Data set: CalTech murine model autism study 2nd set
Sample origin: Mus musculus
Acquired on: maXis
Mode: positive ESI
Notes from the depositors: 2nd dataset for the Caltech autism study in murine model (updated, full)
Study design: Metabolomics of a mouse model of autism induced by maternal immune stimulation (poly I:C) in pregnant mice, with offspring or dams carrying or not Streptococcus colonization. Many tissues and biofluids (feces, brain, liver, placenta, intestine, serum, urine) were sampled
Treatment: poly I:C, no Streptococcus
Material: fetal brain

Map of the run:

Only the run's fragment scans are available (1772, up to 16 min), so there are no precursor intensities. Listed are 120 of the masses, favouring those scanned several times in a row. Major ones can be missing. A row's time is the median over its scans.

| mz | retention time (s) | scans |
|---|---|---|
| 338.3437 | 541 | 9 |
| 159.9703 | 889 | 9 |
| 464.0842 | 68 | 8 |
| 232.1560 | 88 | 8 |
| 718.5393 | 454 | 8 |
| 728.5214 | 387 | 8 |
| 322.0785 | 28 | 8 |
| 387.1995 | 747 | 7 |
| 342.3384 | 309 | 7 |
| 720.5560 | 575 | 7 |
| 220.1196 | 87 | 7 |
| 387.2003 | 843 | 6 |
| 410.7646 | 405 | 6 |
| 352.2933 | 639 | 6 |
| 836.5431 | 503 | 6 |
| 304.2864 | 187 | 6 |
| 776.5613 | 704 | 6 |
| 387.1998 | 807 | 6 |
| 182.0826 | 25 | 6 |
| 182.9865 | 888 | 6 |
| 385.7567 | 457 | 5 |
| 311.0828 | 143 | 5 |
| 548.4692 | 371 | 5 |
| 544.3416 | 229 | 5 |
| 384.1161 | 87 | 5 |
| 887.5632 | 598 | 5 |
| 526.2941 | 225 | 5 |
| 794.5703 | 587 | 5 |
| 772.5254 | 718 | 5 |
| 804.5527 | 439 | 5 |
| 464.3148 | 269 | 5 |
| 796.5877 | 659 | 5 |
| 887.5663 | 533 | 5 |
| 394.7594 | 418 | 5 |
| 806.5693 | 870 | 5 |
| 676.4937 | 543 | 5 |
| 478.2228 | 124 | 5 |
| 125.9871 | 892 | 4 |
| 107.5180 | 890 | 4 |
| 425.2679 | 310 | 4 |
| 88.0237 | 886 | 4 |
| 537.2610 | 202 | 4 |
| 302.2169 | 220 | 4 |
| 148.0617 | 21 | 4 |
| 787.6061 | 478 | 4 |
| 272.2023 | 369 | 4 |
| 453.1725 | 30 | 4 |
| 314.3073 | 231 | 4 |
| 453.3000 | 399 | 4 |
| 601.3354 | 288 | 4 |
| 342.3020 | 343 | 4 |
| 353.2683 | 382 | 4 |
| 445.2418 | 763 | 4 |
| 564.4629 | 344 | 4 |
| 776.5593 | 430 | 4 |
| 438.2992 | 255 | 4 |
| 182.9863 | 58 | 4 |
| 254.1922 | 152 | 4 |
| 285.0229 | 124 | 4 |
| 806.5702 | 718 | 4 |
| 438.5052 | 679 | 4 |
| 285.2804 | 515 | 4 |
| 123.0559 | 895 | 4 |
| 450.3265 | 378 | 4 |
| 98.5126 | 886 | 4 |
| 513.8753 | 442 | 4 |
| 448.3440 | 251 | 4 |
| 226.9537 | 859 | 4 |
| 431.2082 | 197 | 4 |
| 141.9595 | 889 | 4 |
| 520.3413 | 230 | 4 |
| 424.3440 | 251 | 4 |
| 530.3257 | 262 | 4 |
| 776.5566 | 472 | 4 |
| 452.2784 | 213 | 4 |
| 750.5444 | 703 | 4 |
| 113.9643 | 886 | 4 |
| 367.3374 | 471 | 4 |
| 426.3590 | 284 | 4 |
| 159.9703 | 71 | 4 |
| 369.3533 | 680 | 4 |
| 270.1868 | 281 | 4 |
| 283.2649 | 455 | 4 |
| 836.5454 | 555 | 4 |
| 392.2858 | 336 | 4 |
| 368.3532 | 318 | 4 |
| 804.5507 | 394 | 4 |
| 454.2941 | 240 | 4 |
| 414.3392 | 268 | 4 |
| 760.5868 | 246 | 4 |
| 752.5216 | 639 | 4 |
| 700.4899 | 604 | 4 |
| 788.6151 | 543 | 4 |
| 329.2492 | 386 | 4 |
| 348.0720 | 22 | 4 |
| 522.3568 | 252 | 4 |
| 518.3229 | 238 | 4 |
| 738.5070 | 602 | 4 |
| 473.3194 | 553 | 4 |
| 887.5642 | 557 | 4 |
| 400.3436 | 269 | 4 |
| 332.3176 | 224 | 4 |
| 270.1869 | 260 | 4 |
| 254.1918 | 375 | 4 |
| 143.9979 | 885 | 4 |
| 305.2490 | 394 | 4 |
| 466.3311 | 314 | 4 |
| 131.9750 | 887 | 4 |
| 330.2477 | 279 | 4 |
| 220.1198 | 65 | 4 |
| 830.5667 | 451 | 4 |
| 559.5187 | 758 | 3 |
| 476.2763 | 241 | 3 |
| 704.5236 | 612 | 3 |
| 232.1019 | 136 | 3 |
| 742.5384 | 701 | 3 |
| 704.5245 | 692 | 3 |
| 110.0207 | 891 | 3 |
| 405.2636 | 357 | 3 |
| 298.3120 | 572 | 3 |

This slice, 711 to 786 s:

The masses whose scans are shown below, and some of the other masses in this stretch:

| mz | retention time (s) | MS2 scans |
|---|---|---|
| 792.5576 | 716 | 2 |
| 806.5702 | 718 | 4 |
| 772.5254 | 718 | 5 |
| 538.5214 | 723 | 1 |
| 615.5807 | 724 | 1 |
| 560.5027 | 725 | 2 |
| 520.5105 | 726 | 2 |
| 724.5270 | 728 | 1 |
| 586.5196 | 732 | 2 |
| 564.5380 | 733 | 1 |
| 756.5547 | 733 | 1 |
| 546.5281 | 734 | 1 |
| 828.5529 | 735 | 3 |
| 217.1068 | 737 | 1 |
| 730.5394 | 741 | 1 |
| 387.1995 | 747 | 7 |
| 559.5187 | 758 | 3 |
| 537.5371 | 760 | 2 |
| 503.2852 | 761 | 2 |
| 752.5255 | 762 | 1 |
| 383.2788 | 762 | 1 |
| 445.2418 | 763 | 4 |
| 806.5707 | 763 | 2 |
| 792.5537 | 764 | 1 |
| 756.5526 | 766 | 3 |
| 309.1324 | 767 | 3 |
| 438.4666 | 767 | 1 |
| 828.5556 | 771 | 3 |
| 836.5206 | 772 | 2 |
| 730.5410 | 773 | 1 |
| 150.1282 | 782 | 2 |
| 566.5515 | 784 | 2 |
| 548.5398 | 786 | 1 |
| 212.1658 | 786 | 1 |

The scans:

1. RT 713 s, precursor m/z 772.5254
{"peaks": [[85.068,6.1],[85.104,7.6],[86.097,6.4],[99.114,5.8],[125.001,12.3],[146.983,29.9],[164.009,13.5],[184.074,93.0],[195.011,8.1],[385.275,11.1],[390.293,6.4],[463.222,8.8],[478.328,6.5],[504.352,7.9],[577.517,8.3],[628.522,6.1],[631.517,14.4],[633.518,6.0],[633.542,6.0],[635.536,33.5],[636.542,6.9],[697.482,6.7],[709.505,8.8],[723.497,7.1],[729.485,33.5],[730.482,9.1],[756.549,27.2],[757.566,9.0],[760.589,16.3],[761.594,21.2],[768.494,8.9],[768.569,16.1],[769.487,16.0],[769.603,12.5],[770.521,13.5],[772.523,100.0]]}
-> Ion formula C43H76NNaO7P+; adduct and structure open. Confidence 0.96. Class: Glycerophospholipids. Another ion of the same compound would help confirm this.

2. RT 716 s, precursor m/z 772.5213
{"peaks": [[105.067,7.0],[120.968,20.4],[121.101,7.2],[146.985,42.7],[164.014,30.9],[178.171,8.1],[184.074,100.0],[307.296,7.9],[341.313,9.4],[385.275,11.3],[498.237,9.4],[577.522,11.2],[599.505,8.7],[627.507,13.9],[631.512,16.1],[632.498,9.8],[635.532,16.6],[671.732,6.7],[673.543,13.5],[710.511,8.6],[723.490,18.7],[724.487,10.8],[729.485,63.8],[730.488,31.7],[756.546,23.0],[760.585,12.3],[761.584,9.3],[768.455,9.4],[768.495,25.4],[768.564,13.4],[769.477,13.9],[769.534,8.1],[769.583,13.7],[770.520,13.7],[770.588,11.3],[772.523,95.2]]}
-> Best ion formula, uncertain: C43H76NNaO7P+. Another ion of the same compound would help confirm this. Confidence 0.78.

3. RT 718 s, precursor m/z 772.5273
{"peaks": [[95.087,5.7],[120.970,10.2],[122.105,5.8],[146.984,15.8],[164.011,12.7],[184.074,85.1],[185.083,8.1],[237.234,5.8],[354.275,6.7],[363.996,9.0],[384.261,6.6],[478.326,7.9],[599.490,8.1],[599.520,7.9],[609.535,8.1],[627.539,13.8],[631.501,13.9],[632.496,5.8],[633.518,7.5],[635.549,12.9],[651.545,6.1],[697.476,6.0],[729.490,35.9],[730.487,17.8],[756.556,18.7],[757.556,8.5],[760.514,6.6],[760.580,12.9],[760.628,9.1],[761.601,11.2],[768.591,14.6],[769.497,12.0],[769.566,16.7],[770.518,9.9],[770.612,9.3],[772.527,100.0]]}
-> Losses from the precursor: C3H6 to 730.487. Fragments with one fitting formula: 95.087 C7H11+. No confident formula. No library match.

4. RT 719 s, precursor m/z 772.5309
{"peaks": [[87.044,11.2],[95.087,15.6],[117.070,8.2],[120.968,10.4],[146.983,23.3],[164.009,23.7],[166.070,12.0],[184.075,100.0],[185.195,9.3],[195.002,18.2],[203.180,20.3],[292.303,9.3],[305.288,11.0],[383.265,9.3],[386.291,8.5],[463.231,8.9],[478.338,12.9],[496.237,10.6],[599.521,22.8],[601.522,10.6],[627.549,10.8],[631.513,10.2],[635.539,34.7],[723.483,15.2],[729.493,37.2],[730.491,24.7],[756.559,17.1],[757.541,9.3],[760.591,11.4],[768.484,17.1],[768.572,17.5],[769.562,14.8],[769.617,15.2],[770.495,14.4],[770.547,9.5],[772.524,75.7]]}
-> Losses from the precursor: C3H6 to 730.491, C2H8NO4P to 631.513. Best ion formula, uncertain: C43H76NNaO7P+. Another ion of the same compound would help confirm this. Confidence 0.54.

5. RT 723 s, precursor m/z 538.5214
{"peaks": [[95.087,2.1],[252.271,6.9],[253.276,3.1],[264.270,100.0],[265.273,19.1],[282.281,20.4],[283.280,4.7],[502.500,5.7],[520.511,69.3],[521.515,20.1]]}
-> Level 3: Cer 18:1;O2/16:0 | C34H67NO3 | [M+H]+.

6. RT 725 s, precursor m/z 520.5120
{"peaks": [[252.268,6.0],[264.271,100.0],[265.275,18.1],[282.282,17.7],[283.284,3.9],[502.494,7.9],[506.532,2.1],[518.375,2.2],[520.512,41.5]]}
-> Elutes with scan 5, and together they fit one molecule, C34H67NO3, as [M+H]+ there and [M+H-H2O]+ here. So this ion is probably C34H66NO2+.

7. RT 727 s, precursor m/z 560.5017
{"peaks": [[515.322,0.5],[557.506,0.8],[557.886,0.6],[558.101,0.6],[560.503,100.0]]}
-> Appears at about the same time as scan 5, and the two masses fit one molecule, C34H67NO3, as [M+H]+ there and [M+Na]+ here. The ion is then C34H67NNaO3+.

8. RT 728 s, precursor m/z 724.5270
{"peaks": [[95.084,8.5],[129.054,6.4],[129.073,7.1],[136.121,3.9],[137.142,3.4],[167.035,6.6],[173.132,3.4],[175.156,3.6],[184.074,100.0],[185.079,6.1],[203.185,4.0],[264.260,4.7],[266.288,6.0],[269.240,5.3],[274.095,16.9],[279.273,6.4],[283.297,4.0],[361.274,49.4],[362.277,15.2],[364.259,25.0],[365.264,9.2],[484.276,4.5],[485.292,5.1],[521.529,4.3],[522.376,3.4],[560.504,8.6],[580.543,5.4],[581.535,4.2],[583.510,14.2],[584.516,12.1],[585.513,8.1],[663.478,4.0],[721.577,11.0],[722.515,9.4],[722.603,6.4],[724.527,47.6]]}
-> Ion formula C41H75NO7P+; adduct and structure open. Confidence 0.99. Class: Glycerophospholipids.

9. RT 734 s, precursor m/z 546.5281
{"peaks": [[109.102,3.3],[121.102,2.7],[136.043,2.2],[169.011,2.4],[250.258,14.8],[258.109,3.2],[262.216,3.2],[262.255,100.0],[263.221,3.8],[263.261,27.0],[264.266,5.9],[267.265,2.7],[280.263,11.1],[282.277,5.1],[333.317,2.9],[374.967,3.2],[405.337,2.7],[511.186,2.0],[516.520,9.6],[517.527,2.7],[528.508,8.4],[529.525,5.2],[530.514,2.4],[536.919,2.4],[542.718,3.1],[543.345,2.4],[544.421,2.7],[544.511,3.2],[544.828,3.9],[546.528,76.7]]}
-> Tentatively the lipid Cer 36:2;O2 (C36H69NO3, [M+H-H2O]+). Confidence 0.59.

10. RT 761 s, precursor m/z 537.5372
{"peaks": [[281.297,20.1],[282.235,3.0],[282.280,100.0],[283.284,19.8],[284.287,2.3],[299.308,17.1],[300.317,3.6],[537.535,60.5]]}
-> C34H69N2O2+; most likely C34H68N2O2 as [M+H]+. No structure assigned. Confidence 1.00. Class: Fatty Acyls.
Possible structures for C34H68N2O2 [M+H]+ (probability): 0.59 N-[2-(hexadecanoylamino)ethyl]hexadecanamide, CCCCCCCCCCCCCCCC(=O)NCCNC(=O)CCCCCCCCCCCCCCC; 0.41 something else

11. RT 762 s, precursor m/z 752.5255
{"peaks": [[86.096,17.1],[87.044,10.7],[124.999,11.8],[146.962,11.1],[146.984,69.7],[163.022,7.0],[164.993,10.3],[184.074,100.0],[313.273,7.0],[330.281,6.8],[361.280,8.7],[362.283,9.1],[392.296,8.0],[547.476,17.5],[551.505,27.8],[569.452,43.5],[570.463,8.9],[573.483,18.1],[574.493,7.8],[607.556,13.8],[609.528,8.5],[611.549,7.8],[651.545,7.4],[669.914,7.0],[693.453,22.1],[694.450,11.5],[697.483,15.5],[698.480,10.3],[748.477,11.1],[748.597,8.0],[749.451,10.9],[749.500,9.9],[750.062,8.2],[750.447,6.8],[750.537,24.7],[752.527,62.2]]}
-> Losses from the precursor: C3H9N to 693.453. Probably PC 34:5, C42H74NO8P, as [M+H]+. Confidence 0.76.

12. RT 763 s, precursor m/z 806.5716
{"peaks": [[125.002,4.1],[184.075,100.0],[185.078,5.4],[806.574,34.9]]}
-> [M+H]+ of PC 38:6, C46H80NO8P. Confidence 0.95.

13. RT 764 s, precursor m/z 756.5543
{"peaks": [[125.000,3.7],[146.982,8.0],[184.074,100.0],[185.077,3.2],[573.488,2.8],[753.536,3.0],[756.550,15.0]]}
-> C42H79NO8P+; most likely C42H78NO8P as [M+H]+. No structure assigned. Confidence 0.97. Class: Glycerophospholipids.

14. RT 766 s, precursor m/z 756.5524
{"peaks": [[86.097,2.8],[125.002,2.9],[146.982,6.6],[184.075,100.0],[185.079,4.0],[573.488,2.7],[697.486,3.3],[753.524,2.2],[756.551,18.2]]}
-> C42H79NO8P+; most likely C42H78NO8P as [M+H]+. No structure assigned. Confidence 0.97. Class: Glycerophospholipids.

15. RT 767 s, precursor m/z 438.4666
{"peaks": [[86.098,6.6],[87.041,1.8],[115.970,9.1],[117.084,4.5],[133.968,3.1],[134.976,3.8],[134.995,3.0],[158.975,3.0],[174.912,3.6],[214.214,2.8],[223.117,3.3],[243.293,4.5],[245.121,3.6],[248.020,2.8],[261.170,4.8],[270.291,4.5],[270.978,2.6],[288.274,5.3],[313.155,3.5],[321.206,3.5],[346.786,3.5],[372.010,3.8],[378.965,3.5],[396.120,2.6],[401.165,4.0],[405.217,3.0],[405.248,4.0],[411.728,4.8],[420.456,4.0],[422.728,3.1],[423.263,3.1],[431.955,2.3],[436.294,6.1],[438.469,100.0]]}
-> Losses from the precursor: H2O to 420.456. Fragments with one fitting formula: 86.098 C5H12N+. Often a marker: 86.098 (leucine or isoleucine immonium); isomers are possible. No confident formula. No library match.

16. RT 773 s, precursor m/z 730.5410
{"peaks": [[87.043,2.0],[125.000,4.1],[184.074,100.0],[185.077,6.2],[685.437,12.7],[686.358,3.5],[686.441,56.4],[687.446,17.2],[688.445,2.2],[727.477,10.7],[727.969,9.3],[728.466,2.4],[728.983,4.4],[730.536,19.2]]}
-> Fragments are those of a phosphatidylcholine. Mass fits PC 32:2, C40H76NO8P, as [M+H]+.

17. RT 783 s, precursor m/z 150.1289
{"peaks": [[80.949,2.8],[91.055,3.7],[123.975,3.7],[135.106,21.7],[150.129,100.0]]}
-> Ion formula C10H16N+; adduct and structure open. Confidence 0.92.

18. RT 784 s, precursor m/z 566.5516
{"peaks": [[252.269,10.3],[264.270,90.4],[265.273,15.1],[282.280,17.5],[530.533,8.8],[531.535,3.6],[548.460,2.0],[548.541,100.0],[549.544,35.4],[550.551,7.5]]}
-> Fragments are those of a ceramide. Mass fits Cer 18:1;O2/18:0, C36H71NO3, as [M+H]+.

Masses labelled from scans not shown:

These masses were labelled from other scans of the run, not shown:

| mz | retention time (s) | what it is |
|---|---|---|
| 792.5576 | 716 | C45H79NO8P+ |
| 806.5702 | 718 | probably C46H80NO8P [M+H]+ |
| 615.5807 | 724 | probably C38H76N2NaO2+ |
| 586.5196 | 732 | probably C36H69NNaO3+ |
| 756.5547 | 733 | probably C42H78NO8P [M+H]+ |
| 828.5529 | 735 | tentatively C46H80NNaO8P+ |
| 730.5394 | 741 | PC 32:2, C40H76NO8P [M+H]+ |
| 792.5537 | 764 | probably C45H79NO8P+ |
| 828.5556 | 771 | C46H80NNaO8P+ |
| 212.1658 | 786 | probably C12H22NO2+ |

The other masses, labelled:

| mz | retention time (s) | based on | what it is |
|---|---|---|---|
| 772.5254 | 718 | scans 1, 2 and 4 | probably C43H76NNaO7P+ |
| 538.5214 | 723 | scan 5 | Cer 18:1;O2/16:0, C34H67NO3 [M+H]+ |
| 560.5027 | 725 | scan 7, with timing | probably [M+Na]+ of the molecule that gives 538.5214 (Cer 18:1;O2/16:0) |
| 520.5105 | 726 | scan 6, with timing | probably [M+H-H2O]+ of the molecule that gives 538.5214 (Cer 18:1;O2/16:0) |
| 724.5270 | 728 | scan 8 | C41H75NO7P+ |
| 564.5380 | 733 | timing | probably [M+H]+ of the molecule that gives 546.5281 (tentatively Cer 36:2;O2) |
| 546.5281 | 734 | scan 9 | tentatively Cer 36:2;O2, C36H69NO3 [M+H-H2O]+ |
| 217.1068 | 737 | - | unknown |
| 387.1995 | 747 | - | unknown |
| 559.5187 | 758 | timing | probably [M+Na]+ of the molecule that gives 537.5371 (C34H68N2O2) |
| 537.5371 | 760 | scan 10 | probably C34H68N2O2 [M+H]+ |
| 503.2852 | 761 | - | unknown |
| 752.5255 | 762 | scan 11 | likely PC 34:5, C42H74NO8P [M+H]+ |
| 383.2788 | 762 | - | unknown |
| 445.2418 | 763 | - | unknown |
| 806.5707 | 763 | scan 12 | PC 38:6, C46H80NO8P [M+H]+ |
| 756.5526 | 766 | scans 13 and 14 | probably C42H78NO8P [M+H]+ |
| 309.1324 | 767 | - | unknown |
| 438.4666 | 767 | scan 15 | unknown |
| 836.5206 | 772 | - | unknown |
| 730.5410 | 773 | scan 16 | PC 32:2, C40H76NO8P [M+H]+ |
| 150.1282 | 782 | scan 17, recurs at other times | C10H16N+ (perhaps background, or a peak's tail) |
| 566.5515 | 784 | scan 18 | Cer 18:1;O2/18:0, C36H71NO3 [M+H]+ |
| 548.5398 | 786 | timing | probably [M+H-H2O]+ of the molecule that gives 566.5515 (Cer 18:1;O2/18:0) |

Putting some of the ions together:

- At 723 s, 3 masses probably come from one molecule, Cer 18:1;O2/16:0 (C34H67NO3): 538.5214 [M+H]+, 560.5027 [M+Na]+ and 520.5105 [M+H-H2O]+.
- At 734 s, 2 masses probably come from one molecule, tentatively Cer 36:2;O2 (C36H69NO3): 546.5281 [M+H-H2O]+ and 564.5380 [M+H]+.
- At 760 s, 2 masses probably come from one molecule, C34H68N2O2: 537.5371 [M+H]+ and 559.5187 [M+Na]+.
- At 784 s, 2 masses probably come from one molecule, Cer 18:1;O2/18:0 (C36H71NO3): 566.5515 [M+H]+ and 548.5398 [M+H-H2O]+.